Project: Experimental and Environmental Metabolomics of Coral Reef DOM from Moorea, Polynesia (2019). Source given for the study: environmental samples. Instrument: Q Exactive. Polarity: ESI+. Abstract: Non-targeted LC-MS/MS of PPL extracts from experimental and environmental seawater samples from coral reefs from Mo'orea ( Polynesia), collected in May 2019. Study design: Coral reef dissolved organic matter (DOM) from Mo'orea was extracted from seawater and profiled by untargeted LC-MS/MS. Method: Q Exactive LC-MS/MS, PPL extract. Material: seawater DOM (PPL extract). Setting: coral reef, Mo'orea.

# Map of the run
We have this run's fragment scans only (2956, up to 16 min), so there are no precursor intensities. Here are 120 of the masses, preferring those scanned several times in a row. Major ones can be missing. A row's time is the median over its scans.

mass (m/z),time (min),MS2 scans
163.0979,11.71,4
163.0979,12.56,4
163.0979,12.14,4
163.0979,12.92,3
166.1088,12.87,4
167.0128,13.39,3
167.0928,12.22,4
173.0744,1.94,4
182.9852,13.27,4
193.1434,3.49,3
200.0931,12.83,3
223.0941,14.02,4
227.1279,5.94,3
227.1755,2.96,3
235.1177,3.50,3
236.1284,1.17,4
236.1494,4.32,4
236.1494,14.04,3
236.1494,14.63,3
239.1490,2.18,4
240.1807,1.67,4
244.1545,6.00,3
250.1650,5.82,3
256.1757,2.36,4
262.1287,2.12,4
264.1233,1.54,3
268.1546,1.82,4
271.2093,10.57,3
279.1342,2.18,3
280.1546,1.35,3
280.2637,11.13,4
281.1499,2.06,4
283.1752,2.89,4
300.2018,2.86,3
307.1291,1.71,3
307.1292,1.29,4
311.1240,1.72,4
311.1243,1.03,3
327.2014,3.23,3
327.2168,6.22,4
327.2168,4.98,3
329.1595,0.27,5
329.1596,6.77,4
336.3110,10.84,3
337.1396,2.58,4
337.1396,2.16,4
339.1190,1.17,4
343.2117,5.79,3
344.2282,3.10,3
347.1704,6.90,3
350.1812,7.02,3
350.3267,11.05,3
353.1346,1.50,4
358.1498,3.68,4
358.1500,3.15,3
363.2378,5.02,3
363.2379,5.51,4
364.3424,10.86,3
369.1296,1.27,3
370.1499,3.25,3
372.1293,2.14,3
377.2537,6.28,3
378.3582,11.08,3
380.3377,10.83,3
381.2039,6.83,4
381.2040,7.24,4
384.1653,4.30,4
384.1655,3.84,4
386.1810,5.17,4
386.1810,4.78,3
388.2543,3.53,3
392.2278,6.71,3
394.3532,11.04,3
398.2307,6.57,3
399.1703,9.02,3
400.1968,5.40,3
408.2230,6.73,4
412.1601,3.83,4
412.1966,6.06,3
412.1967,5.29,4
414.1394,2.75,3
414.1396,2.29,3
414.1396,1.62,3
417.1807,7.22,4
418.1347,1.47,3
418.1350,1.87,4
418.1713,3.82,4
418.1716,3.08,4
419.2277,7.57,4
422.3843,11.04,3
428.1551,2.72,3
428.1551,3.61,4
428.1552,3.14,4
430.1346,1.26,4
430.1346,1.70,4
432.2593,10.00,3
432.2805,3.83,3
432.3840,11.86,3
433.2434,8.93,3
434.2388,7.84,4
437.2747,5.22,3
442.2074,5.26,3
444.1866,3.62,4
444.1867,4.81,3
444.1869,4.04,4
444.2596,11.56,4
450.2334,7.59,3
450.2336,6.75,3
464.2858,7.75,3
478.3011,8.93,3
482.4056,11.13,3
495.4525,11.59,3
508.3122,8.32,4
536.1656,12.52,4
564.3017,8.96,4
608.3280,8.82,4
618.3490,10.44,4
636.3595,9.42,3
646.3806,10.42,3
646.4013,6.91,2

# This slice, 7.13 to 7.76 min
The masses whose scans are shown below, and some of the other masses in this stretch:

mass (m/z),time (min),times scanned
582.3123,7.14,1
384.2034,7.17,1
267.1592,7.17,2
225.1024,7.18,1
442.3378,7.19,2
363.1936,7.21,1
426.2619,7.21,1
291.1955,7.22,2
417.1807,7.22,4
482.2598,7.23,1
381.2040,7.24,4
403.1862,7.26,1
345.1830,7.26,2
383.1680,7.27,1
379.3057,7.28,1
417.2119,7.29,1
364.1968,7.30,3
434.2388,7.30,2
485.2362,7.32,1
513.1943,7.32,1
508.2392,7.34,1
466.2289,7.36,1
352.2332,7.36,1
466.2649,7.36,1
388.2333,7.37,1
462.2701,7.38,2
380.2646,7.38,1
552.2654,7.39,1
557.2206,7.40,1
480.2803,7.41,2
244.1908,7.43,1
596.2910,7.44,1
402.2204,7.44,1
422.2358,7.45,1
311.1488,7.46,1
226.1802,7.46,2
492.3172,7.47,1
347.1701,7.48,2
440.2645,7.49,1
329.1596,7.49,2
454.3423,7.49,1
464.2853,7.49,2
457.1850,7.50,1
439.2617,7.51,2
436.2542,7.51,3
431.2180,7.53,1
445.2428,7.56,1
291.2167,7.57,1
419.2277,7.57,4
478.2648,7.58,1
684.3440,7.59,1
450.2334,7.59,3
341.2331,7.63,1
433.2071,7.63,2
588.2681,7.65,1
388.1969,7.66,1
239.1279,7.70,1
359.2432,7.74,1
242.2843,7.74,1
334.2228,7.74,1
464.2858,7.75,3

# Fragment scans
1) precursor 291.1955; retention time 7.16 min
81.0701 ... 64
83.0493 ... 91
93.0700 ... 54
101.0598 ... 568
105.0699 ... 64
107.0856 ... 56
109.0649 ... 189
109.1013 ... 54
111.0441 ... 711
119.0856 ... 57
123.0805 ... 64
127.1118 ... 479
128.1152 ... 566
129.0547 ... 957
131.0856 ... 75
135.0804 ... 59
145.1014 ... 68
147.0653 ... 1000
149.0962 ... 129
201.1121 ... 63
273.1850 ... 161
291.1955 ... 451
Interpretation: Ion formula C18H27O3+; adduct and structure open.
Assigned peaks: m/z 81.0701 C6H9+; m/z 83.0493 C5H7O+; m/z 93.0700 C7H9+; m/z 101.0598 C5H9O2+; m/z 105.0699 C8H9+; m/z 107.0856 C8H11+; m/z 109.0649 C7H9O+; m/z 109.1013 C8H13+; m/z 111.0441 C6H7O2+; m/z 119.0856 C9H11+; m/z 123.0805 C8H11O+; m/z 127.1118 C8H15O+; m/z 131.0856 C10H11+; m/z 135.0804 C9H11O+; m/z 145.1014 C11H13+; m/z 149.0962 C10H13O+; m/z 273.1850 C18H25O2+ loss of H2O; m/z 291.1955 C18H27O3+ precursor

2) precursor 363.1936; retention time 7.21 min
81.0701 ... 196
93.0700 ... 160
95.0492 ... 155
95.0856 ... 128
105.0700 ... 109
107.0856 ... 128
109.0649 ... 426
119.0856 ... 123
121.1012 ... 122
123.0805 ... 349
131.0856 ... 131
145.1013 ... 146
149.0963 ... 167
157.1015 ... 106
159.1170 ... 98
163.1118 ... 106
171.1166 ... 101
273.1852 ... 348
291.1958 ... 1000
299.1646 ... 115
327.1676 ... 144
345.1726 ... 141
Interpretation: Low-mass fragments fit 171.1166 C13H15+, 163.1118 C11H15O+, 159.1170 C12H15+, 157.1015 C12H13+, 149.0963 C10H13O+, 145.1013 C11H13+, 131.0856 C10H11+, 123.0805 C8H11O+, 121.1012 C9H13+, 119.0856 C9H11+, 109.0649 C7H9O+, 107.0856 C8H11+, 105.0700 C8H9+, 95.0856 C7H11+, 95.0492 C6H7O+, 93.0700 C7H9+, 81.0701 C6H9+. Formula candidates: C22H28NaO3+ 0.08.

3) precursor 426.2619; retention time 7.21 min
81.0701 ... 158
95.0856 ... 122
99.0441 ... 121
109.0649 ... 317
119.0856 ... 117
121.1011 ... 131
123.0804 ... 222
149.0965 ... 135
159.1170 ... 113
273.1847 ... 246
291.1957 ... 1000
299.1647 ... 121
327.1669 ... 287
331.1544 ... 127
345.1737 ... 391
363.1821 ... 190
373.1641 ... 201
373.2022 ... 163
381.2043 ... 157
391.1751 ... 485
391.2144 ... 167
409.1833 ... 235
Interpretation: Losses from the precursor: C2H7N to 381.2043. Low-mass fragments fit 159.1170 C12H15+, 149.0965 C10H13O+, 123.0804 C8H11O+, 121.1011 C9H13+, 119.0856 C9H11+, 109.0649 C7H9O+, 99.0441 C5H7O2+, 95.0856 C7H11+, 81.0701 C6H9+.

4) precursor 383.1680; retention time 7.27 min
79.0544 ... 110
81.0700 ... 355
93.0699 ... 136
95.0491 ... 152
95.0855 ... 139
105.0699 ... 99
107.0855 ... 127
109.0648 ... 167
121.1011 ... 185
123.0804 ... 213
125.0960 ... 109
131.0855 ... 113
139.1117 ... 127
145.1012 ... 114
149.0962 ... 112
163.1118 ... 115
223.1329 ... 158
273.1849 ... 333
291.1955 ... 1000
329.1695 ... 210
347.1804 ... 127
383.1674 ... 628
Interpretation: Likely formula C17H28O8 ([M+Na]+, ion C17H28NaO8+). Likely class: Carboxylic acids and derivatives. Another ion of the same compound would help confirm this.
Assigned peaks: m/z 79.0544 C6H7+; m/z 81.0700 C6H9+; m/z 93.0699 C7H9+; m/z 95.0491 C6H7O+; m/z 95.0855 C7H11+; m/z 105.0699 C8H9+; m/z 107.0855 C8H11+; m/z 109.0648 C7H9O+; m/z 121.1011 C9H13+; m/z 123.0804 C8H11O+; m/z 125.0960 C8H13O+; m/z 131.0855 C10H11+; m/z 139.1117 C9H15O+; m/z 145.1012 C11H13+; m/z 149.0962 C10H13O+; m/z 163.1118 C11H15O+; m/z 223.1329 C13H19O3+; m/z 383.1674 C17H28NaO8+ precursor

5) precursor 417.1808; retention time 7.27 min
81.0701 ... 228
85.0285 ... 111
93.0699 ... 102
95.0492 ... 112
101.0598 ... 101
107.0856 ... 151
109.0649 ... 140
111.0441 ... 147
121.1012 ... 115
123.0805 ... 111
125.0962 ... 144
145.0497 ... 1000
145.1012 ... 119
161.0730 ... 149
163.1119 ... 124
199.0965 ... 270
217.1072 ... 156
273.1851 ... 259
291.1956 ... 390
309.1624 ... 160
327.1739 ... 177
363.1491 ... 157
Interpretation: Losses from the precursor: 3 H2O to 363.1491. Low-mass fragments fit 163.1119 C11H15O+, 145.1012 C11H13+, 145.0497 C6H9O4+, 125.0962 C8H13O+, 123.0805 C8H11O+, 121.1012 C9H13+, 111.0441 C6H7O2+, 109.0649 C7H9O+, 107.0856 C8H11+, 101.0598 C5H9O2+, 95.0492 C6H7O+, 93.0699 C7H9+, 85.0285 C4H5O2+, 81.0701 C6H9+.

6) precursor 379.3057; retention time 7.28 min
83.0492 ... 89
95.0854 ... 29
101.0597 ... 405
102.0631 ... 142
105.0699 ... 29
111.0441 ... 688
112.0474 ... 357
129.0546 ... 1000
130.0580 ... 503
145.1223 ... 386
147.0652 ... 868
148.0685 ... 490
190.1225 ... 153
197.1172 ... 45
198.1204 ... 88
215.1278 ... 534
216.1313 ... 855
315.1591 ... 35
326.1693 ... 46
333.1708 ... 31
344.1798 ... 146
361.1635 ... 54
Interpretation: Ion formula probably C20H43O6+. The call may need more than this one scan.
Assigned peaks: m/z 83.0492 C5H7O+; m/z 101.0597 C5H9O2+; m/z 111.0441 C6H7O2+; m/z 145.1223 C8H17O2+; m/z 147.0652 C6H11O4+; m/z 197.1172 C11H17O3+

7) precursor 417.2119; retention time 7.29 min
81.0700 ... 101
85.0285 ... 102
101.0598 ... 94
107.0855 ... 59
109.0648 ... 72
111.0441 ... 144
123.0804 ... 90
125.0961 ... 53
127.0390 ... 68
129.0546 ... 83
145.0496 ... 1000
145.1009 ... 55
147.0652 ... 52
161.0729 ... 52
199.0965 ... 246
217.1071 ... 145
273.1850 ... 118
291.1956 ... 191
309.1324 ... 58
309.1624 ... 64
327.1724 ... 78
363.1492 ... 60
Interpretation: Ion formula probably C20H33O9+.
Assigned peaks: m/z 81.0700 C6H9+; m/z 85.0285 C4H5O2+; m/z 101.0598 C5H9O2+; m/z 107.0855 C8H11+; m/z 109.0648 C7H9O+; m/z 111.0441 C6H7O2+; m/z 123.0804 C8H11O+; m/z 125.0961 C8H13O+; m/z 127.0390 C6H7O3+; m/z 145.0496 C6H9O4+; m/z 145.1009 C11H13+; m/z 147.0652 C6H11O4+; m/z 199.0965 C10H15O4+; m/z 217.1071 C10H17O5+; m/z 273.1850 C18H25O2+; m/z 291.1956 C18H27O3+

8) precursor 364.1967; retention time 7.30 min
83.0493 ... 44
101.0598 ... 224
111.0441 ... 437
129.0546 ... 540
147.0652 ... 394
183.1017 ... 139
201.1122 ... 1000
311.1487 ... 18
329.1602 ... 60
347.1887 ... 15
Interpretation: Tentatively 6-[4-(5-carboxypentanoyloxy)butoxy]-6-oxohexanoic acid, O=C(O)CCCCC(=O)OCCCCOC(=O)CCCCC(=O)O or a related isomer (C16H26O8, [M+NH4]+). Likely class: Carboxylic acids and derivatives.
Possible structures for C16H26O8 [M+NH4]+ (probability): 6-[4-(5-carboxypentanoyloxy)butoxy]-6-oxohexanoic acid, O=C(O)CCCCC(=O)OCCCCOC(=O)CCCCC(=O)O (0.41); 6-[3-(5-carboxypentanoyloxy)butoxy]-6-oxohexanoic acid, CC(CCOC(=O)CCCCC(=O)O)OC(=O)CCCCC(=O)O (0.15); something else (0.44)
Assigned peaks: m/z 83.0493 C5H7O+; m/z 101.0598 C5H9O2+; m/z 111.0441 C6H7O2+; m/z 147.0652 C6H11O4+; m/z 183.1017 C10H15O3+; m/z 201.1122 C10H17O4+; m/z 329.1602 C16H25O7+ loss of H2O + NH3

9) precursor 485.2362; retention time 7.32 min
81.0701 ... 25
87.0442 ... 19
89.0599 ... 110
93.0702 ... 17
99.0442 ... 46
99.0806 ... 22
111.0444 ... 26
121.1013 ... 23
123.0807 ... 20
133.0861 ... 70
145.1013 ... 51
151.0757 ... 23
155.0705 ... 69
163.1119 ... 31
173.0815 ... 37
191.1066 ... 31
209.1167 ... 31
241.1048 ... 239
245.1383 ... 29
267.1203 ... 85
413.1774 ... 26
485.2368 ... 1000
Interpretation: Likely formula C22H38O10 ([M+Na]+, ion C22H38NaO10+). Another ion of the same compound would help confirm this.
Assigned peaks: m/z 81.0701 C6H9+; m/z 87.0442 C4H7O2+; m/z 89.0599 C4H9O2+; m/z 93.0702 C7H9+; m/z 99.0442 C5H7O2+; m/z 99.0806 C6H11O+; m/z 111.0444 C6H7O2+; m/z 121.1013 C9H13+; m/z 123.0807 C8H11O+; m/z 133.0861 C6H13O3+; m/z 145.1013 C11H13+; m/z 151.0757 C9H11O2+; m/z 155.0705 C8H11O3+; m/z 163.1119 C11H15O+; m/z 173.0815 C8H13O4+; m/z 191.1066 C12H15O2+; m/z 209.1167 C12H17O3+; m/z 241.1048 C10H18NaO5+; m/z 245.1383 C12H21O5+; m/z 267.1203 C12H20NaO5+; m/z 413.1774 C18H30NaO9+ loss of C4H8O; m/z 485.2368 C22H38NaO10+ precursor

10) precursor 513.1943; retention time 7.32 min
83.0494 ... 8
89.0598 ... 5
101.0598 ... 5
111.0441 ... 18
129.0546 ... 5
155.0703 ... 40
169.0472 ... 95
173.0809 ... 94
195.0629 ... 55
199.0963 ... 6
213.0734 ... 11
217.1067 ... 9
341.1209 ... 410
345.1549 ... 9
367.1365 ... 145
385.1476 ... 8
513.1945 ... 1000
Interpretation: Likely formula C22H34O12 ([M+Na]+, ion C22H34NaO12+). Likely class: Carboxylic acids and derivatives.
Possible structures for C22H34O12 [M+Na]+ (probability): O=C(O)CCCCC(=O)OCCOC(=O)CCCCC(=O)OCCOC(=O)CCCCC(=O)O (in silico) (0.13); something else (0.87)
Assigned peaks: m/z 111.0441 C6H7O2+; m/z 155.0703 C8H11O3+; m/z 169.0472 C6H10NaO4+; m/z 173.0809 C8H13O4+; m/z 195.0629 C8H12NaO4+; m/z 341.1209 C14H22NaO8+; m/z 367.1365 C16H24NaO8+; m/z 513.1945 C22H34NaO12+ precursor

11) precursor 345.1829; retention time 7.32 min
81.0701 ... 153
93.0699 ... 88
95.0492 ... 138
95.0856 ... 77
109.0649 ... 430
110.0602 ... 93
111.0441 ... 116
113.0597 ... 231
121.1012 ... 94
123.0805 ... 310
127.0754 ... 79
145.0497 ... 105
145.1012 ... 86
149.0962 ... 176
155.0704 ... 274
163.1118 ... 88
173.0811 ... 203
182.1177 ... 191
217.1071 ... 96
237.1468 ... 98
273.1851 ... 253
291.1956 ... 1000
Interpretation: Low-mass fragments fit 173.0811 C8H13O4+, 163.1118 C11H15O+, 155.0704 C8H11O3+, 149.0962 C10H13O+, 145.1012 C11H13+, 145.0497 C6H9O4+, 127.0754 C7H11O2+, 123.0805 C8H11O+, 121.1012 C9H13+, 113.0597 C6H9O2+, 111.0441 C6H7O2+, 110.0602 C6H8NO+, 109.0649 C7H9O+, 95.0856 C7H11+, 95.0492 C6H7O+, 93.0699 C7H9+, 81.0701 C6H9+. Formula candidates: C18H30ClO4+ 0.09.

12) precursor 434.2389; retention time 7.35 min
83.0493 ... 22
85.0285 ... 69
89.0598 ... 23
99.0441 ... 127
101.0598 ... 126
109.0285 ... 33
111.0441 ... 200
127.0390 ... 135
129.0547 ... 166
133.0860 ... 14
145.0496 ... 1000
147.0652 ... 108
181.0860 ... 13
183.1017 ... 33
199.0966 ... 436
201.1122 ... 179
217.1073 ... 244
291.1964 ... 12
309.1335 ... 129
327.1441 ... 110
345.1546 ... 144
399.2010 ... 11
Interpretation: Likely formula C20H32O9 ([M+NH4]+, ion C20H36NO9+).
Assigned peaks: m/z 85.0285 C4H5O2+; m/z 99.0441 C5H7O2+; m/z 101.0598 C5H9O2+; m/z 111.0441 C6H7O2+; m/z 127.0390 C6H7O3+; m/z 145.0496 C6H9O4+; m/z 147.0652 C6H11O4+; m/z 199.0966 C10H15O4+; m/z 201.1122 C10H17O4+; m/z 217.1073 C10H17O5+; m/z 345.1546 C16H25O8+ loss of C4H11NO

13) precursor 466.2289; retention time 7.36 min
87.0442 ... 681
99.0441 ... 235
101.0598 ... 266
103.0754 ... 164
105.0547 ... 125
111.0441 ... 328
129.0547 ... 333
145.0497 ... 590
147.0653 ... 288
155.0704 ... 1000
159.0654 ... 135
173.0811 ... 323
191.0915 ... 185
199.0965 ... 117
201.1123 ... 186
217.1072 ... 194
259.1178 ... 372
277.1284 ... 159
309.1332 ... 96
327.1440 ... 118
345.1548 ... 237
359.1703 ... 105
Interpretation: Tentatively CC(O)CC(=O)OC(C)CC(=O)OC(C)CC(=O)OC(C)CC(=O)OC(C)CC(=O)O or a related isomer (C20H32O11, [M+NH4]+).
Possible structures for C20H32O11 [M+NH4]+ (probability): CC(O)CC(=O)OC(C)CC(=O)OC(C)CC(=O)OC(C)CC(=O)OC(C)CC(=O)O (0.27); something else (0.73)
Assigned peaks: m/z 87.0442 C4H7O2+; m/z 99.0441 C5H7O2+; m/z 101.0598 C5H9O2+; m/z 103.0754 C5H11O2+; m/z 105.0547 C4H9O3+; m/z 111.0441 C6H7O2+; m/z 145.0497 C6H9O4+; m/z 147.0653 C6H11O4+; m/z 155.0704 C8H11O3+; m/z 159.0654 C7H11O4+; m/z 173.0811 C8H13O4+; m/z 191.0915 C8H15O5+; m/z 199.0965 C10H15O4+; m/z 201.1123 C10H17O4+; m/z 217.1072 C10H17O5+; m/z 259.1178 C12H19O6+; m/z 277.1284 C12H21O7+; m/z 345.1548 C16H25O8+; m/z 359.1703 C17H27O8+

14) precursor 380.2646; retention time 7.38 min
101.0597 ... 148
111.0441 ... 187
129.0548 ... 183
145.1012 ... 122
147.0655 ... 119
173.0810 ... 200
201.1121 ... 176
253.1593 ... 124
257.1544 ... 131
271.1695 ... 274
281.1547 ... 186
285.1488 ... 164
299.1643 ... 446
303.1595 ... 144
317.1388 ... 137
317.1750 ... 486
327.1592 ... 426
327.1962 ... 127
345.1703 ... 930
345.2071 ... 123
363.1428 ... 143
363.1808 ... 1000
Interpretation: Ion formula C18H38NO7+; adduct and structure open. A better scan would help confirm this. Much of the strong signal is not assigned to this ion.

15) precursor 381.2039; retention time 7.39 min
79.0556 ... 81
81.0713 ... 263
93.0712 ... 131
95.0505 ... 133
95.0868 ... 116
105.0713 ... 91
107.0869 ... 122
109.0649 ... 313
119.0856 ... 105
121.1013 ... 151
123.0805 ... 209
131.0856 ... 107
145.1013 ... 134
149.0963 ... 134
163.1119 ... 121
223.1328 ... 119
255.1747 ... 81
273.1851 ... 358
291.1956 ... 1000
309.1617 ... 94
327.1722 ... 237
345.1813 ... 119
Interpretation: Losses from the precursor: 3 H2O to 327.1722. Low-mass fragments fit 163.1119 C11H15O+, 149.0963 C10H13O+, 145.1013 C11H13+, 131.0856 C10H11+, 123.0805 C8H11O+, 121.1013 C9H13+, 119.0856 C9H11+, 109.0649 C7H9O+.

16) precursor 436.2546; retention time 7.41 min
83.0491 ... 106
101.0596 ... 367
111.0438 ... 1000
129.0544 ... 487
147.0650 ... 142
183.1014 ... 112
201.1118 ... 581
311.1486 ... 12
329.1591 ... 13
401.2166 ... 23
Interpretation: [M+NH4]+ of C20H34O9; best candidate, uncertain: (AA-BD)2 linear, O=C(O)CCCCC(=O)OCCCCOC(=O)CCCCC(=O)OCCCCO. Likely class: Hydroxy acids and derivatives.
Possible structures for C20H34O9 [M+NH4]+ (probability): (AA-BD)2 linear, O=C(O)CCCCC(=O)OCCCCOC(=O)CCCCC(=O)OCCCCO (0.62); something else (0.38)
Assigned peaks: m/z 83.0491 C5H7O+; m/z 101.0596 C5H9O2+; m/z 111.0438 C6H7O2+; m/z 147.0650 C6H11O4+; m/z 183.1014 C10H15O3+; m/z 201.1118 C10H17O4+

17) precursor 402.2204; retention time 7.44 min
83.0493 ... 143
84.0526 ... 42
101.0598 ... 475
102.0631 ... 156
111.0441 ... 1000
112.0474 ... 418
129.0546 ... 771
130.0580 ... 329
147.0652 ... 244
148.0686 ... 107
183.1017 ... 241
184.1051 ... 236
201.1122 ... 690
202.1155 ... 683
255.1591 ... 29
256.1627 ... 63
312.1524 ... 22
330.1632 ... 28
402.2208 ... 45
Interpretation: [M+H]+ of C20H32O8, probably (AA-BD)2 cylic, O=C1CCCCC(=O)OCCCCOC(=O)CCCCC(=O)OCCCCO1. Likely class: Carboxylic acids and derivatives. What was isolated is the M+1 isotope of that ion.

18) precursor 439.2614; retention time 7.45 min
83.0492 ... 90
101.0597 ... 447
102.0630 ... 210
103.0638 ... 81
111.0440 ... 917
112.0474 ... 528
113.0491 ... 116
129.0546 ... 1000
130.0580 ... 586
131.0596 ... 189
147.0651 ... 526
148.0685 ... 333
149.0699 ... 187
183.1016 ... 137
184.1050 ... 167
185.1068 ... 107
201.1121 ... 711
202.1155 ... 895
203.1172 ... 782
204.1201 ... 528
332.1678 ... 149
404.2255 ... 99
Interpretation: Low-mass fragments fit 147.0651 C6H11O4+, 111.0440 C6H7O2+, 101.0597 C5H9O2+, 83.0492 C5H7O+.

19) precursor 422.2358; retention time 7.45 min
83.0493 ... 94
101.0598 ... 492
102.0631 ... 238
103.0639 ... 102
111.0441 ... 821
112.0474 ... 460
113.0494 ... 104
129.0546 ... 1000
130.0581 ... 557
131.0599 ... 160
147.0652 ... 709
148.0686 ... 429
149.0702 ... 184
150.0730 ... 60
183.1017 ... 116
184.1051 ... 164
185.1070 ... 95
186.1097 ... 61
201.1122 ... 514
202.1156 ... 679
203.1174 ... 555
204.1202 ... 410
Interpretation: Low-mass fragments fit 147.0652 C6H11O4+, 111.0441 C6H7O2+, 101.0598 C5H9O2+, 83.0493 C5H7O+.

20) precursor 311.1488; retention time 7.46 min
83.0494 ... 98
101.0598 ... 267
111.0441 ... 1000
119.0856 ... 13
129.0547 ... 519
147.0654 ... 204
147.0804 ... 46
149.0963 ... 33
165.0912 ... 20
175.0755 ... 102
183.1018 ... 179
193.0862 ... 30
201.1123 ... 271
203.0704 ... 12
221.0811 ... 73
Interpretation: Likely formula C16H22O6 ([M+H]+, ion C16H23O6+). A better scan would help confirm this.
Possible structures for C16H22O6 [M+H]+ (probability): COC(=O)CCc1oc(CCCC(C)=O)c(C)c1C(=O)OC (0.12); trimethyl 6,7-dimethylidenecyclooctane-1,1,4-tricarboxylate, C=C1CC(C(=O)OC)CCC(C(=O)OC)(C(=O)OC)CC1=C (0.03); something else (0.85)
Assigned peaks: m/z 83.0494 C5H7O+; m/z 101.0598 C5H9O2+; m/z 111.0441 C6H7O2+; m/z 147.0654 C6H11O4+; m/z 147.0804 C10H11O+; m/z 175.0755 C11H11O2+; m/z 183.1018 C10H15O3+; m/z 201.1123 C10H17O4+; m/z 221.0811 C12H13O4+ loss of C4H10O2

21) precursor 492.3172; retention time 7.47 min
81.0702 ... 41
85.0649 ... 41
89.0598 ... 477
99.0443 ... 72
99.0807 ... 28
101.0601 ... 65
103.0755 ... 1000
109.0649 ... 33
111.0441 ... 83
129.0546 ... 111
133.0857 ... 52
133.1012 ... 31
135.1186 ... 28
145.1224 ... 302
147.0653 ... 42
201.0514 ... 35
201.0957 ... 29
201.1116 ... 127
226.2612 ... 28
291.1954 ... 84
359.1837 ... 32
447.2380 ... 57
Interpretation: Low-mass fragments fit 145.1224 C8H17O2+, 133.0857 C6H13O3+, 111.0441 C6H7O2+, 103.0755 C5H11O2+, 101.0601 C5H9O2+, 99.0443 C5H7O2+, 89.0598 C4H9O2+.

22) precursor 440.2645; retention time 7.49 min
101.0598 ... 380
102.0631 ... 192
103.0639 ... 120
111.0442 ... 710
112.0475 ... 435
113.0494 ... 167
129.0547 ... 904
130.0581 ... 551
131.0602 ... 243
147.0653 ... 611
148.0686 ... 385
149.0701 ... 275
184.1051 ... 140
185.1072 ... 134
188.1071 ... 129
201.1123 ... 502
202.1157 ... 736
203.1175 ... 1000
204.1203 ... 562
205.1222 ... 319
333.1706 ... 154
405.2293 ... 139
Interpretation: Ion formula C23H38NO7+; adduct and structure open. A better scan would help confirm this. Much of the strong signal is not assigned to this ion.

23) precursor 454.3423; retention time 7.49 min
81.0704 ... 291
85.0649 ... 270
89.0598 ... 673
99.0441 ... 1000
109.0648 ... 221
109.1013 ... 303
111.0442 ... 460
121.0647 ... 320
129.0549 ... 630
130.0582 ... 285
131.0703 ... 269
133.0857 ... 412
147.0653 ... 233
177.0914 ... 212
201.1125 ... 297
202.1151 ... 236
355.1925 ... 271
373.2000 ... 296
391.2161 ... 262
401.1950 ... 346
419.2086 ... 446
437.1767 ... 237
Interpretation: Low-mass fragments fit 147.0653 C6H11O4+, 133.0857 C6H13O3+, 131.0703 C6H11O3+, 121.0647 C8H9O+, 111.0442 C6H7O2+, 109.1013 C8H13+, 109.0648 C7H9O+, 99.0441 C5H7O2+, 89.0598 C4H9O2+, 85.0649 C5H9O+, 81.0704 C6H9+.

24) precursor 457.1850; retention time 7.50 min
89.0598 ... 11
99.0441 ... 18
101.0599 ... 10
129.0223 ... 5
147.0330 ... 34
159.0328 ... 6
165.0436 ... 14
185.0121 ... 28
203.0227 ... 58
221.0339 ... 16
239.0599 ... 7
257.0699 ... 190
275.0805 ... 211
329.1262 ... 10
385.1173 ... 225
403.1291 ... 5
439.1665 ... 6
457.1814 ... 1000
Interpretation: Ion formula probably C20H34KO9+. Another ion of the same compound would help confirm this.

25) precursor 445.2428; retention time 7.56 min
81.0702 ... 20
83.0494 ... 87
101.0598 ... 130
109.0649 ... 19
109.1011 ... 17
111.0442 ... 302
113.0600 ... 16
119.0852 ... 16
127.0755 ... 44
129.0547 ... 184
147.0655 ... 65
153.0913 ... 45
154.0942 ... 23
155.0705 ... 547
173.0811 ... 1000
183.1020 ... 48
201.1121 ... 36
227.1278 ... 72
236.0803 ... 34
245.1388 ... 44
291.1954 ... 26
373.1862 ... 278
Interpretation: Formula candidates: C22H37O9+ 0.52. Assuming C22H37O9+: fragment formulas: 373.1862 C18H29O8+, 245.1388 C12H21O5+, 227.1278 C12H19O4+, 183.1020 C10H15O3+, 173.0811 C8H13O4+, 155.0705 C8H11O3+, 153.0913 C9H13O2+, 147.0655 C6H11O4+, 127.0755 C7H11O2+, 111.0442 C6H7O2+, 101.0598 C5H9O2+, 83.0494 C5H7O+.

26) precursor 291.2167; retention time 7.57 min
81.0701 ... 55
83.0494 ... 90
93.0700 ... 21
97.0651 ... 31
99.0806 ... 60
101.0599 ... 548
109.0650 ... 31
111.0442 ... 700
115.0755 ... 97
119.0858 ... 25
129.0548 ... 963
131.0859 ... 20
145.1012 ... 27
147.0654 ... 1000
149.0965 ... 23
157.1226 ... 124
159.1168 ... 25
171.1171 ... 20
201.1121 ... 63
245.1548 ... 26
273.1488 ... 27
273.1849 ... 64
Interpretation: Likely formula C15H30O5 ([M+H]+, ion C15H31O5+). A better scan would help confirm this.
Assigned peaks: m/z 81.0701 C6H9+; m/z 83.0494 C5H7O+; m/z 99.0806 C6H11O+; m/z 101.0599 C5H9O2+; m/z 111.0442 C6H7O2+; m/z 115.0755 C6H11O2+; m/z 147.0654 C6H11O4+; m/z 157.1226 C9H17O2+

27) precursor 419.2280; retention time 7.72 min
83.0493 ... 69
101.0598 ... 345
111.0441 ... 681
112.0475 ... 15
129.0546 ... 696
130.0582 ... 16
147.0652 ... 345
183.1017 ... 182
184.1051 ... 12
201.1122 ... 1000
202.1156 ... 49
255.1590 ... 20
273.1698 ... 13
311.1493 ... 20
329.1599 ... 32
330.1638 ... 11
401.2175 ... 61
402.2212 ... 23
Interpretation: C20H34O9, [M+H]+: (AA-BD)2 linear or an isomer (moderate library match). O=C(O)CCCCC(=O)OCCCCOC(=O)CCCCC(=O)OCCCCO.
Assigned peaks: m/z 83.0493 C5H7O+; m/z 101.0598 C5H9O2+; m/z 111.0441 C6H7O2+; m/z 147.0652 C6H11O4+; m/z 183.1017 C10H15O3+; m/z 201.1122 C10H17O4+; m/z 255.1590 C14H23O4+; m/z 329.1599 C16H25O7+ loss of C4H10O2; m/z 401.2175 C20H33O8+ loss of H2O

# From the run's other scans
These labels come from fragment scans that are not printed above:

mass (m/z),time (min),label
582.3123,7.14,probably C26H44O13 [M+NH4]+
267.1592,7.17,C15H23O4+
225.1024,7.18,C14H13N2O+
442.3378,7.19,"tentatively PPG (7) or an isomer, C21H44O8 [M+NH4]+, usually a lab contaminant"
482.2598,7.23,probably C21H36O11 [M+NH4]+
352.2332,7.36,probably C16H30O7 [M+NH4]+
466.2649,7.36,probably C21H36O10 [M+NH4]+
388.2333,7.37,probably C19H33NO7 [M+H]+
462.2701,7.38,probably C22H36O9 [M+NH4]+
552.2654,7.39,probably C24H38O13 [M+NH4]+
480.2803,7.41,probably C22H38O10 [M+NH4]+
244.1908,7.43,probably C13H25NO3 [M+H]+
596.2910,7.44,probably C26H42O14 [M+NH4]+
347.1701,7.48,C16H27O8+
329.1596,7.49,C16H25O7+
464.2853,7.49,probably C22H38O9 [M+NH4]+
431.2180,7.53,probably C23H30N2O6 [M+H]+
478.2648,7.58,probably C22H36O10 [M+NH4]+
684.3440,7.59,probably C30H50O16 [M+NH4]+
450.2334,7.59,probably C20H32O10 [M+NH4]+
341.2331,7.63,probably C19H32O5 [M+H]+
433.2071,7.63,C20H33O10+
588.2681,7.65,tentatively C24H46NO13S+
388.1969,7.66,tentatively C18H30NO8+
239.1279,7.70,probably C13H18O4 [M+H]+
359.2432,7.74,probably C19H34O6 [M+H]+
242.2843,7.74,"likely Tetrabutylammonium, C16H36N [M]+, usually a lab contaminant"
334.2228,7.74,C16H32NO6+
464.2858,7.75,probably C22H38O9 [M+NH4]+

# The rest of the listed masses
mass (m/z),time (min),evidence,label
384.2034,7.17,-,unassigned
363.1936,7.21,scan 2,unassigned
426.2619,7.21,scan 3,unassigned
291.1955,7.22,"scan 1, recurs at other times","C18H27O3+ (perhaps background, or a peak's tail)"
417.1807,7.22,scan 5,unassigned
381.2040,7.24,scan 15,unassigned
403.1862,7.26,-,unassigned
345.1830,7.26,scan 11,unassigned
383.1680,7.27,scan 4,probably C17H28O8 [M+Na]+
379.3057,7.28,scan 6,tentatively C20H43O6+
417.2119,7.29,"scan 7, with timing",probably [M+H]+ of the molecule that gives 434.2388 (C20H32O9)
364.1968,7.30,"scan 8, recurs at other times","tentatively 6-[4-(5-carboxypentanoyloxy)butoxy]-6-oxohexanoic acid or an isomer, C16H26O8 [M+NH4]+, usually a lab contaminant (perhaps background, or a peak's tail)"
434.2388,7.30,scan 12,probably C20H32O9 [M+NH4]+
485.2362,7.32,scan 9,probably C22H38O10 [M+Na]+
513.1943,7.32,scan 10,probably C22H34O12 [M+Na]+
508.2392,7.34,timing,probably [M+NH4]+ of the molecule that gives 513.1943 (C22H34O12)
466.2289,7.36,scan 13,"tentatively CC(O)CC(=O)OC(C)CC(=O)OC(C)CC(=O)OC(C)CC(=O)OC(C)CC(=O)O or an isomer, C20H32O11 [M+NH4]+"
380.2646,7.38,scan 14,probably C18H38NO7+ (the spectrum may be mixed)
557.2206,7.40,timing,probably [M+Na]+ of the molecule that gives 552.2654 (C24H38O13)
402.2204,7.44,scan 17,perhaps an isotope peak of C20H33O8+
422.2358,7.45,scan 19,unassigned
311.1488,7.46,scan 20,probably C16H22O6 [M+H]+
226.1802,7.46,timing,probably [M+H-H2O]+ of the molecule that gives 244.1908 (C13H25NO3)
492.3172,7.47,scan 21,unassigned
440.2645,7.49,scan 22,probably C23H38NO7+ (the spectrum may be mixed)
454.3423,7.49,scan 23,unassigned
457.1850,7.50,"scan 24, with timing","probably [M+K]+ of the molecule that gives 419.2277 (tentatively (AA-BD)2 linear or an isomer), usually a lab contaminant"
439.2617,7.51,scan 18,unassigned
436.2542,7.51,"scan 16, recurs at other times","tentatively (AA-BD)2 linear, C20H34O9 [M+NH4]+, usually a lab contaminant (perhaps background, or a peak's tail)"
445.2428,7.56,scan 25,unassigned
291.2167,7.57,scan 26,probably C15H30O5 [M+H]+
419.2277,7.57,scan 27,"tentatively (AA-BD)2 linear or an isomer, C20H34O9 [M+H]+, usually a lab contaminant"

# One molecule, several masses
- At 7.30 min, 2 masses probably come from one molecule, C20H32O9: 434.2388 [M+NH4]+ and 417.2119 [M+H]+.
- At 7.32 min, 2 masses probably come from one molecule, C22H34O12: 513.1943 [M+Na]+ and 508.2392 [M+NH4]+.
- At 7.39 min, 2 masses probably come from one molecule, C24H38O13: 552.2654 [M+NH4]+ and 557.2206 [M+Na]+.
- At 7.43 min, 2 masses probably come from one molecule, C13H25NO3: 244.1908 [M+H]+ and 226.1802 [M+H-H2O]+.
- At 7.57 min, 2 masses probably come from one molecule, tentatively (AA-BD)2 linear or an isomer (C20H34O9), usually a lab contaminant: 419.2277 [M+H]+ and 457.1850 [M+K]+.